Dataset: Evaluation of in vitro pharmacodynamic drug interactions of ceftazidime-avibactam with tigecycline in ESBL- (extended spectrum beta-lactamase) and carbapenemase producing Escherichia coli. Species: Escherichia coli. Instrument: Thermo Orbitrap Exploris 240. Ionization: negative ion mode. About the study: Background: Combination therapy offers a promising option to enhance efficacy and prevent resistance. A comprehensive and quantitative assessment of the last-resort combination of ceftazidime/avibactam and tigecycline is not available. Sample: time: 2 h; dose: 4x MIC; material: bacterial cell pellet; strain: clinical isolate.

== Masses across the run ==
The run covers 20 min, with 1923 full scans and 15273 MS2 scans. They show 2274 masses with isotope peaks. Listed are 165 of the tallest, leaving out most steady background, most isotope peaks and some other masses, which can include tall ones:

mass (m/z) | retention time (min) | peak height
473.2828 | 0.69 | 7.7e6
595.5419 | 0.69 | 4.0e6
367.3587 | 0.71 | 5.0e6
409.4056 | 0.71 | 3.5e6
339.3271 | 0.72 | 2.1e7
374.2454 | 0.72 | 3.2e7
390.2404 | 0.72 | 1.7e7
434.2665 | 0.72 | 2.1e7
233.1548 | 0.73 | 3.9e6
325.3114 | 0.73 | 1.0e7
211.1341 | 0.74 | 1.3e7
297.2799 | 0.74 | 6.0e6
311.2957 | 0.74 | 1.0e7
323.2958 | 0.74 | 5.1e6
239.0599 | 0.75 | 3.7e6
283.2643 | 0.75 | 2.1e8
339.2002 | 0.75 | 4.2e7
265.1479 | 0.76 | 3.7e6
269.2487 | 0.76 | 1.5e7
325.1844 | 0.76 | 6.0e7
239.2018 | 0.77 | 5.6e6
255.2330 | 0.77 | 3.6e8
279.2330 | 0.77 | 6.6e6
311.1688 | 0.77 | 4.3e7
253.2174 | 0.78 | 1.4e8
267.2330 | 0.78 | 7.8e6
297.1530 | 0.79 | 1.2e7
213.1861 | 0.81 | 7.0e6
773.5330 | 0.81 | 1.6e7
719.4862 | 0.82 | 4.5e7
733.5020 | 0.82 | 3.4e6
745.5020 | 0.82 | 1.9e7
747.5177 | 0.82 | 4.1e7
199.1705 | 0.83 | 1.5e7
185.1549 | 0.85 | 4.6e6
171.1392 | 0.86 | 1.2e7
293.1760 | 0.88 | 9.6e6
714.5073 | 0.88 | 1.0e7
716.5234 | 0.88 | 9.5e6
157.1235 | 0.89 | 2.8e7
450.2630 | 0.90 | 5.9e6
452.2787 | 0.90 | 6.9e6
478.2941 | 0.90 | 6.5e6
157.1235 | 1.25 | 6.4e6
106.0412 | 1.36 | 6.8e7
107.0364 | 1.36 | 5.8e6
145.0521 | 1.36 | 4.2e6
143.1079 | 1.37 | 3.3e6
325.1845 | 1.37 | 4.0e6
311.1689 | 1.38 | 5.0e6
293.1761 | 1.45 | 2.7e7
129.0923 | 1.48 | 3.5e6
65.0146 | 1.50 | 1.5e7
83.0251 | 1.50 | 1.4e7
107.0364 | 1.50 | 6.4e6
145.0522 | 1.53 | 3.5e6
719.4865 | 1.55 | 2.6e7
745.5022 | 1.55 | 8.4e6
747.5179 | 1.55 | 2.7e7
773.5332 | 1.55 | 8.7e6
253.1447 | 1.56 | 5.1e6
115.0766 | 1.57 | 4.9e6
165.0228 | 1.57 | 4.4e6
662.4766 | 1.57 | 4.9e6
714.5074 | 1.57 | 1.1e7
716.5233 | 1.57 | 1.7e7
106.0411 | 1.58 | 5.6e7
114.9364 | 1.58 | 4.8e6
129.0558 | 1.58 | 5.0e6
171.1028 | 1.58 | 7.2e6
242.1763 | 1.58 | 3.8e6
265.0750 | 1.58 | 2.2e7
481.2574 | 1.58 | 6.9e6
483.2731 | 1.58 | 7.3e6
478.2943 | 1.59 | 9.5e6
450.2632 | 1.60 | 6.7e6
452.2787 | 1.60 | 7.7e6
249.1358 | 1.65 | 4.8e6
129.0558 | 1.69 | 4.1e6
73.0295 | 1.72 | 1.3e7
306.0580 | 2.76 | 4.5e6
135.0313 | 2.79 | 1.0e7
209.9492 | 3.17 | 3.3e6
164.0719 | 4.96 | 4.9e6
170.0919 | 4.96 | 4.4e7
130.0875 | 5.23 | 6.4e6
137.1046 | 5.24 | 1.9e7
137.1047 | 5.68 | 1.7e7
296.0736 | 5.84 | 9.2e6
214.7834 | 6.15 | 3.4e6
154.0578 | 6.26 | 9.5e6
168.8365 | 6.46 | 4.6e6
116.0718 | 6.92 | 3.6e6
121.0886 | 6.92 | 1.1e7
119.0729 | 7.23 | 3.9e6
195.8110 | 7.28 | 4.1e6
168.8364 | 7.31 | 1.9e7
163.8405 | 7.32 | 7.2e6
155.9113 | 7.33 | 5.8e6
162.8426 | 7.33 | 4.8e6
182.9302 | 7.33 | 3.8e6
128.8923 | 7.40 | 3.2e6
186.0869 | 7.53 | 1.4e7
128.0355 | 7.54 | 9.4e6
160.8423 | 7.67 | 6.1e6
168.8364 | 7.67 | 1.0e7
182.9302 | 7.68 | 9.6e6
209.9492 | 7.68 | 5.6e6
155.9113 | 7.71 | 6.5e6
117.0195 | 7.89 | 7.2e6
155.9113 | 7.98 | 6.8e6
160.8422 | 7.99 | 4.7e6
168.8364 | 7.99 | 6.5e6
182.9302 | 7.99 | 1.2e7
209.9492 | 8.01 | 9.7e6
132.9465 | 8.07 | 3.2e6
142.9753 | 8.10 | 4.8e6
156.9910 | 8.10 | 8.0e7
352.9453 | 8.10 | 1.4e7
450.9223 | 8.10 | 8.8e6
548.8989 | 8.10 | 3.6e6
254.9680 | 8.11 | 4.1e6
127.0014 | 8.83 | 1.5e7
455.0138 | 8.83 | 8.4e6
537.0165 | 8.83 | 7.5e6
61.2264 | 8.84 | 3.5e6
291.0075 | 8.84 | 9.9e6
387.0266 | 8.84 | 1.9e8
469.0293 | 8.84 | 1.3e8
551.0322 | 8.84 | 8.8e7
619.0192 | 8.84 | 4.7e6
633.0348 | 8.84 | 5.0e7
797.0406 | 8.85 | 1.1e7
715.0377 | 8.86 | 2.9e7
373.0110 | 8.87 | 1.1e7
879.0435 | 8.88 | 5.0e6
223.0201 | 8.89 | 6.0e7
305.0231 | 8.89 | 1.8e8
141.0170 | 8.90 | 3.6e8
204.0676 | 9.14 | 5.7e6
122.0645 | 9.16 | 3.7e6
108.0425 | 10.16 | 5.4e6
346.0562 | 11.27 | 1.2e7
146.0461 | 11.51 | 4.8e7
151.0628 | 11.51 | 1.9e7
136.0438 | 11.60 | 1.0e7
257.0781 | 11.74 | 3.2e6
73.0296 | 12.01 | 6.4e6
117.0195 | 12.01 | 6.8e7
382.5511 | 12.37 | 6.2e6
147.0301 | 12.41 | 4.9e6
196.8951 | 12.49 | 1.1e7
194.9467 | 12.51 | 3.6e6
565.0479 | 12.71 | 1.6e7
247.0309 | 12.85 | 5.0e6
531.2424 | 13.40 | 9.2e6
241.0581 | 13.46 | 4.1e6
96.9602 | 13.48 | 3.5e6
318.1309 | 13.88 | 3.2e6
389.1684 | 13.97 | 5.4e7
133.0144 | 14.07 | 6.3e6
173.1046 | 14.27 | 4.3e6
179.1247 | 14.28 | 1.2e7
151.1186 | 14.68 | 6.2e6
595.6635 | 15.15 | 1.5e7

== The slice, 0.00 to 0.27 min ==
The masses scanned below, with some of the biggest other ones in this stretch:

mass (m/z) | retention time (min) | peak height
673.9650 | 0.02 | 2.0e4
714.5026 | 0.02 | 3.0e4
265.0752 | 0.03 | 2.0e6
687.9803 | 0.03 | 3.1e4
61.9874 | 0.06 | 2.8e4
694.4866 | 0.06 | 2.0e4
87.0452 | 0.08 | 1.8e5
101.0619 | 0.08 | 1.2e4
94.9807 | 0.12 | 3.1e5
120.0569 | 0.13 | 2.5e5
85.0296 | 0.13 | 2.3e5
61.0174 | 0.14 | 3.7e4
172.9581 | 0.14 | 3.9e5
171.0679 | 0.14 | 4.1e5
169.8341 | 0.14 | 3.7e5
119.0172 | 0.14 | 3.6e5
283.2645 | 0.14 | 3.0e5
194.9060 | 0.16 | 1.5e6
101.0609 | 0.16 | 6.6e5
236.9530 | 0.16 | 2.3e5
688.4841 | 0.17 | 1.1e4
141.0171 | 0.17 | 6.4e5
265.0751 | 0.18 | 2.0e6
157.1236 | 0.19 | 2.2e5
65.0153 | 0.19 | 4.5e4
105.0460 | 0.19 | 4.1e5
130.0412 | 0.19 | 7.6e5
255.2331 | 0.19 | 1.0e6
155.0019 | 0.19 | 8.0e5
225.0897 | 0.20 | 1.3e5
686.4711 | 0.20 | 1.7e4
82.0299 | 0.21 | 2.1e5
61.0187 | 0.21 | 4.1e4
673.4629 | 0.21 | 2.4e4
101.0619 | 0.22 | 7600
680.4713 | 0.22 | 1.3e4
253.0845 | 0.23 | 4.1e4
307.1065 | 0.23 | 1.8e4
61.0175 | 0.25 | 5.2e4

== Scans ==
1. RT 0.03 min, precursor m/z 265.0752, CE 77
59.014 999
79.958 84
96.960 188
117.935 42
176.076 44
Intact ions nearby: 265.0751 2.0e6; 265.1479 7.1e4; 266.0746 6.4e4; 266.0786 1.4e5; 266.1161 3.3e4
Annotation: Best ion formula, uncertain: C10H17O6S-. A better scan would help confirm this. (p = 0.87).
Peaks:
59.014: C2H3O2-
96.960: HO4S- loss of C10H16O2

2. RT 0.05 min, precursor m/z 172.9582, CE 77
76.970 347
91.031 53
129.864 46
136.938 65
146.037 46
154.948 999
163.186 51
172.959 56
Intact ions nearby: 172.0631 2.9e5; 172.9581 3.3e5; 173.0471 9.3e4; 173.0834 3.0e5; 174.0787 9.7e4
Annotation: The ion is C2H5O5S2-. A better scan would help confirm this. (p = 0.91) The spectrum may be mixed.
Peaks:
76.970: CHO2S- loss of CH4O3S
136.938: C2HO3S2- loss of 2 H2O
154.948: C2H3O4S2- loss of H2O
172.959: precursor

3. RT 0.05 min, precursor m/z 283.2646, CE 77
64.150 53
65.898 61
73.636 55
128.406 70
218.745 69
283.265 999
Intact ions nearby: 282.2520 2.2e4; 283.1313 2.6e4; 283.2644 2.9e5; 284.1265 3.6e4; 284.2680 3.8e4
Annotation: The ion is C18H35O2-. A better scan would help confirm this.

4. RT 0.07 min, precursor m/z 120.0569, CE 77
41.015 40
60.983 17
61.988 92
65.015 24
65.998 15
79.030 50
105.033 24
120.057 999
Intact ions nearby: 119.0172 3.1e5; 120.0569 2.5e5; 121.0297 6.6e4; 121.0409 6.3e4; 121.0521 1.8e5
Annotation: The ion is C6H6N3-. (p = 0.97).
Peaks:
65.015: C3HN2- loss of C3H5N
79.030: C4H3N2- loss of C2H3N
105.033: C5H3N3-•
120.057: precursor

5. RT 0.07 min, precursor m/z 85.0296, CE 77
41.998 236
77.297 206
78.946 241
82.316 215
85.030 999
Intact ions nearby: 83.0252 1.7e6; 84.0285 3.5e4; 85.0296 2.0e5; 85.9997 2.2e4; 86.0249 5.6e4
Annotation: The ion is C4H5O2-. A better scan would help confirm this.

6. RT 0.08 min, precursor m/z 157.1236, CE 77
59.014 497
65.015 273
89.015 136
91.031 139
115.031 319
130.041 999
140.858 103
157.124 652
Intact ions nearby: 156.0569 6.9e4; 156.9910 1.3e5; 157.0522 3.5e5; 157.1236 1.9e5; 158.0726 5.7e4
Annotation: Likely formula C9H18O2 ([M-H]-, ion C9H17O2-). The spectrum may be mixed.

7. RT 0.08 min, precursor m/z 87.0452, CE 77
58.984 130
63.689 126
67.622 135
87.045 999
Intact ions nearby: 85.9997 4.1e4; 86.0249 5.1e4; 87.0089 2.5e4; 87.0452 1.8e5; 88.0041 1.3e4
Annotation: Best ion formula, uncertain: C4H7O2-. A better scan would help confirm this.

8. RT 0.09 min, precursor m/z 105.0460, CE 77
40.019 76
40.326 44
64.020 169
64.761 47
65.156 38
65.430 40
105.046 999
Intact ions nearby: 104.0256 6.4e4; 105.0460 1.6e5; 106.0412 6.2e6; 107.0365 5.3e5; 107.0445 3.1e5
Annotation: The ion is C6H5N2-. (p = 0.98).
Peaks:
40.019: C2H2N- loss of C4H3N
64.020: C4H2N- loss of C2H3N
105.046: precursor
Candidates for C6H6N2 [M-H]-, with the chance of each:
hex-3-enedinitrile, N#CCC=CCC#N, p=0.05
3-methylpent-2-enedinitrile, CC(=CC#N)CC#N, p=0.05
other, p=0.90

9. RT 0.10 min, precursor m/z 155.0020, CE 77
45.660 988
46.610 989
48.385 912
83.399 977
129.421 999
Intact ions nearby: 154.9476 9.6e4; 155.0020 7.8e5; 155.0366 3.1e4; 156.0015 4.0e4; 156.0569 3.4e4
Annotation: Best ion formula, uncertain: C3H7O5S-. A better scan would help confirm this.

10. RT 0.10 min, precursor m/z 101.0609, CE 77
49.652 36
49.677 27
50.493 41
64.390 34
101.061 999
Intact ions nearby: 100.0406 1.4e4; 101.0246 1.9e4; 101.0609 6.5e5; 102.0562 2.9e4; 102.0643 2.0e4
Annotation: The ion is C5H9O2-. A better scan would help confirm this.

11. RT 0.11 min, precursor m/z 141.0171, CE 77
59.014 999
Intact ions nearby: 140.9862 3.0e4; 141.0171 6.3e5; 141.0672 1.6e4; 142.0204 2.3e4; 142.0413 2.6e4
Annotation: Best ion formula, uncertain: C4H6NaO4-. This ion alone may not settle the call. (p = 0.84).
Peaks:
59.014: C2H3O2- loss of C2H3NaO2

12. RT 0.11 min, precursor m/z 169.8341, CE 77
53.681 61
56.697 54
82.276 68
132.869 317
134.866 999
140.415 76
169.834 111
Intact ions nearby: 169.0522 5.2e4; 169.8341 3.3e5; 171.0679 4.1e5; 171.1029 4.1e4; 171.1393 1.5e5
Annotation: Reads as inorganic or metal-containing ion. A better scan would help confirm this. (p = 0.78)

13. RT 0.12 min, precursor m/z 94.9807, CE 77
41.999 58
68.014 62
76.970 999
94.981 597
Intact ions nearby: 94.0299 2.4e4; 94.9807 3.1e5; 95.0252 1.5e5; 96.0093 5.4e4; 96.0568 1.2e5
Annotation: The ion is CH3O3S-. A better scan would help confirm this. (p = 0.90).
Peaks:
76.970: CHO2S- loss of H2O
94.981: precursor
Candidates for CH4O3S [M-H]-, with the chance of each:
Methanesulfonic acid, CS(=O)(=O)O, p=0.23
C=S(=O)(O)O, p=0.03
other, p=0.74

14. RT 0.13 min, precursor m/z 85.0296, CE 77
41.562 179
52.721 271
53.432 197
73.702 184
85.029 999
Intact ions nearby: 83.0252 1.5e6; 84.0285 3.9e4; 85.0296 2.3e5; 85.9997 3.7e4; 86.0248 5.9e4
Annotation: The ion is C4H5O2-. A better scan would help confirm this.

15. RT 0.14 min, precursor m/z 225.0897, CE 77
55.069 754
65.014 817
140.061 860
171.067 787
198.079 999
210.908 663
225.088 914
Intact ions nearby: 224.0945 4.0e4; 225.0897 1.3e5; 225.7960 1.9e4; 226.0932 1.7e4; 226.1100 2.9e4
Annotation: Best ion formula, uncertain: C11H9N6-. (p = 0.70).
Peaks:
65.014: C3HN2- loss of C8H8N4
171.067: C9H7N4- loss of C2H2N2
198.079: C10H8N5- loss of HCN
225.088: precursor
Candidates for C11H10N6 [M-H]-, with the chance of each:
5-amino-1-(2-aminophenyl)imidazole-4-carboximidoyl cyanide, N#CC(=N)c1ncn(-c2ccccc2N)c1N, p=0.12
N#CC(N)=C(C#N)N=CNc1ccccc1N, p=0.03
other, p=0.85

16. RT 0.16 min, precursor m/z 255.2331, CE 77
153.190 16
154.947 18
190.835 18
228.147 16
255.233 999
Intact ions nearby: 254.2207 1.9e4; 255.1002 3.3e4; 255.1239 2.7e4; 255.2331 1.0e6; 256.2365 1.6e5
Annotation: The ion is C16H31O2-.

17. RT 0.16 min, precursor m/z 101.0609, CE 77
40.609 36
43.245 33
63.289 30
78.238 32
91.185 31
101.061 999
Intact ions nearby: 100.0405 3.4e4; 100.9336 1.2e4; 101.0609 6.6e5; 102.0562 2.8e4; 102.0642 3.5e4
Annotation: The ion is C5H9O2-. A better scan would help confirm this.

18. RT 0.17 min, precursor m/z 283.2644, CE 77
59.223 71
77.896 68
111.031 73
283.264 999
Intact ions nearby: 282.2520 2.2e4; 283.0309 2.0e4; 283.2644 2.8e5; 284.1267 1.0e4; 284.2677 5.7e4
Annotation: The ion is C18H35O2-. A better scan would help confirm this.

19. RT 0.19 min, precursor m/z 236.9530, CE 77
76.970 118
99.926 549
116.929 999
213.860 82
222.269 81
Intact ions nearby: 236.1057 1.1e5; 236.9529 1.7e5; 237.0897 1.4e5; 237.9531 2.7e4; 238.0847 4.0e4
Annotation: Reads as inorganic or metal-containing ion. A better scan would help confirm this. (p = 0.78)

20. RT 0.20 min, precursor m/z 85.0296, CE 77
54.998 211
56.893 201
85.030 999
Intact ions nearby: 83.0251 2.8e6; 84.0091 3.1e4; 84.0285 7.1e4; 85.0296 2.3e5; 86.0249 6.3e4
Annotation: Best ion formula, uncertain: C4H5O2-. A better scan would help confirm this.

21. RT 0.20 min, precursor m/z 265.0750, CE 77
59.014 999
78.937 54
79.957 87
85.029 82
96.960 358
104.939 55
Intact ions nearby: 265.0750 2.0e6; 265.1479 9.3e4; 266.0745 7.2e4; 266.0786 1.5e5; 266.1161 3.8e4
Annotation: The ion is C10H17O6S-. A better scan would help confirm this. (p = 0.92).
Peaks:
59.014: C2H3O2-
85.029: C4H5O2- loss of C6H12O4S
96.960: HO4S- loss of C10H16O2

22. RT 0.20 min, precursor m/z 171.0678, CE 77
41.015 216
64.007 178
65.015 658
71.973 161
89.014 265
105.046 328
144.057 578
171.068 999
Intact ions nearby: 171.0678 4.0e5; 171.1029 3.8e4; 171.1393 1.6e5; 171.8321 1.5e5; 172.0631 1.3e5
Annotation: The ion is C9H7N4-. A better scan would help confirm this. (p = 0.96).
Peaks:
64.007: C3N2-•
65.015: C3HN2- loss of C6H6N2
105.046: C6H5N2- loss of C3H2N2
144.057: C8H6N3- loss of HCN
171.068: precursor

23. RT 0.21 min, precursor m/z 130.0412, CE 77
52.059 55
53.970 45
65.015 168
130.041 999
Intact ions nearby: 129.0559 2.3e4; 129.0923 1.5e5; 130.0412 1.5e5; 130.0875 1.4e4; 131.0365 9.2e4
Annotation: Likely formula C7H5N3 ([M-H]-, ion C7H4N3-). (p = 0.89).
Peaks:
65.015: C3HN2- loss of C4H3N
130.041: precursor

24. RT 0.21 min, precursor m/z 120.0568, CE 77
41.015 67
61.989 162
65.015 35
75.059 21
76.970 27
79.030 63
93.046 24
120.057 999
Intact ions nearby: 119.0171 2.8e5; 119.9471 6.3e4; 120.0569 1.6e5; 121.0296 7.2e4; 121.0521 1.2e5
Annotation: The ion is C6H6N3-.

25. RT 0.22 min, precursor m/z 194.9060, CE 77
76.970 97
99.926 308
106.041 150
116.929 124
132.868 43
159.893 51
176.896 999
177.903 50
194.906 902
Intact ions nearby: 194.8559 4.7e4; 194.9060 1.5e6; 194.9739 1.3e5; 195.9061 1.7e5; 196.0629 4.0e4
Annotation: Reads as inorganic or metal-containing ion. (p = 0.80)

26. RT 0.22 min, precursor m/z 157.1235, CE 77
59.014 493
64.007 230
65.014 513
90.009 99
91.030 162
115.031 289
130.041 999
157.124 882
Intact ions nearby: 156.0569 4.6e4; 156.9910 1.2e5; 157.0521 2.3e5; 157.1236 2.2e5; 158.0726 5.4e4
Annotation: Likely formula C9H18O2 ([M-H]-, ion C9H17O2-). The spectrum may be mixed.

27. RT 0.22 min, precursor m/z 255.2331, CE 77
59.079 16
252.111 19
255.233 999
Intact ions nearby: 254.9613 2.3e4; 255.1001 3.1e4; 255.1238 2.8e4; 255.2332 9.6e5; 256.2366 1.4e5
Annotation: Best ion formula, uncertain: C16H31O2-. A better scan would help confirm this.

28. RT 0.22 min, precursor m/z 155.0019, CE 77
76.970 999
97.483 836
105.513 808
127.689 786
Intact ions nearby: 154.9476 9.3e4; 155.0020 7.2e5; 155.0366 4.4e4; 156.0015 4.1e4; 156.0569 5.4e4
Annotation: The ion is C3H7O5S-. A better scan would help confirm this.

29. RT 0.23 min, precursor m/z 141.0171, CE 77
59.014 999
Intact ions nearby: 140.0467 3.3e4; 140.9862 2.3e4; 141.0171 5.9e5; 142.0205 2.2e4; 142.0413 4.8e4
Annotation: Likely salt cluster ion: C4H6O4Na-. A better scan would help confirm this. (p = 0.95)

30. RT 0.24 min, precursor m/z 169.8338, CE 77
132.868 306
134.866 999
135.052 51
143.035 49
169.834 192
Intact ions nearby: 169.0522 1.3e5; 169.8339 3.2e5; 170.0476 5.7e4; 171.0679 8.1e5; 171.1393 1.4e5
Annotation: Reads as inorganic or metal-containing ion. A better scan would help confirm this. (p = 0.78)

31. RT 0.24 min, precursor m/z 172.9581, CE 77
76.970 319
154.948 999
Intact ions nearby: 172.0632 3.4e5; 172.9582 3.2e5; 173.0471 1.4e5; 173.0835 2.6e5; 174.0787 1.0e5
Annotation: The ion is C2H5O5S2-. A better scan would help confirm this. (p = 0.91) The spectrum may be mixed.
Peaks:
76.970: CHO2S- loss of CH4O3S
154.948: C2H3O4S2- loss of H2O

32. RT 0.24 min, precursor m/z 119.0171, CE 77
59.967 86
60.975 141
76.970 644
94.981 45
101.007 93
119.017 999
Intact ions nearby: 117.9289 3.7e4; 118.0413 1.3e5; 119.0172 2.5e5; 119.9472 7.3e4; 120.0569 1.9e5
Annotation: Best ion formula, uncertain: C4H7O2S-. (p = 0.51). Likely class: Sulfonyls.
Peaks:
60.975: CHOS- loss of C3H6O
76.970: CHO2S- loss of C3H6
101.007: C4H5OS- loss of H2O
119.017: precursor

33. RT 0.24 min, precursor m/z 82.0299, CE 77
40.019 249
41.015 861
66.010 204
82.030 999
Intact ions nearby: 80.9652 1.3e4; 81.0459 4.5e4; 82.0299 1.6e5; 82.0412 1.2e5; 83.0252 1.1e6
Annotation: Best ion formula, uncertain: C4H4NO-. A better scan would help confirm this.

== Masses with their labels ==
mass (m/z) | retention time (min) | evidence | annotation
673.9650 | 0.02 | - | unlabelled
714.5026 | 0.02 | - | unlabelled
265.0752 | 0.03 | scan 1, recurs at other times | tentatively C10H17O6S- (perhaps background, or a peak's tail)
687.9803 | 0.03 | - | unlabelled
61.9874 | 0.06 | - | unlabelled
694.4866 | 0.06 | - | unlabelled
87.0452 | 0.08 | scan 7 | tentatively C4H7O2-
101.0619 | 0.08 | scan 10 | probably C5H9O2-
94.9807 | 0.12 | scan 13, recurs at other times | probably CH3O3S- (perhaps background, or a peak's tail)
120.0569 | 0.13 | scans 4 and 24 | C6H6N3-
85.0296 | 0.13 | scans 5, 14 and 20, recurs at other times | probably C4H5O2- (perhaps background, or a peak's tail)
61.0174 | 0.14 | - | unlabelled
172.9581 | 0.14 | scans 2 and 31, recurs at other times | probably C2H5O5S2- (the spectrum may be mixed) (perhaps background, or a peak's tail)
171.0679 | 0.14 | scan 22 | probably C9H7N4-
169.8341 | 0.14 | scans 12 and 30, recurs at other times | probably an inorganic or metal-containing ion (perhaps background, or a peak's tail)
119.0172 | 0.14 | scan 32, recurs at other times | tentatively C4H7O2S- (perhaps background, or a peak's tail)
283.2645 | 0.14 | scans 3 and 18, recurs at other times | probably C18H35O2- (perhaps background, or a peak's tail)
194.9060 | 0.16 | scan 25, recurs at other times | probably an inorganic or metal-containing ion (perhaps background, or a peak's tail)
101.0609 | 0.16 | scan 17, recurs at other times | probably C5H9O2- (perhaps background, or a peak's tail)
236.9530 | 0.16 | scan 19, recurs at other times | probably an inorganic or metal-containing ion (perhaps background, or a peak's tail)
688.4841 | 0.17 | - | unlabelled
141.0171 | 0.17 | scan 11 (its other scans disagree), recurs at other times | tentatively C4H6NaO4- (perhaps background, or a peak's tail)
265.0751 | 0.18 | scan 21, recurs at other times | probably C10H17O6S- (perhaps background, or a peak's tail)
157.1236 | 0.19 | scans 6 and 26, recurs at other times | probably C9H18O2 [M-H]- (the spectrum may be mixed) (perhaps background, or a peak's tail)
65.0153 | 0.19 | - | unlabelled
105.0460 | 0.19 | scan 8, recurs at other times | C6H5N2- (perhaps background, or a peak's tail)
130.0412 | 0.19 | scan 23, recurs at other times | probably C7H5N3 [M-H]- (perhaps background, or a peak's tail)
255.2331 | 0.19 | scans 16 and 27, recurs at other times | probably C16H31O2- (perhaps background, or a peak's tail)
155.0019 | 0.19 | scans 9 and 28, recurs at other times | tentatively C3H7O5S- (perhaps background, or a peak's tail)
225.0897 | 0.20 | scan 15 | tentatively C11H9N6-
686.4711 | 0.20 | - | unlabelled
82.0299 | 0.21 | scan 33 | tentatively C4H4NO-
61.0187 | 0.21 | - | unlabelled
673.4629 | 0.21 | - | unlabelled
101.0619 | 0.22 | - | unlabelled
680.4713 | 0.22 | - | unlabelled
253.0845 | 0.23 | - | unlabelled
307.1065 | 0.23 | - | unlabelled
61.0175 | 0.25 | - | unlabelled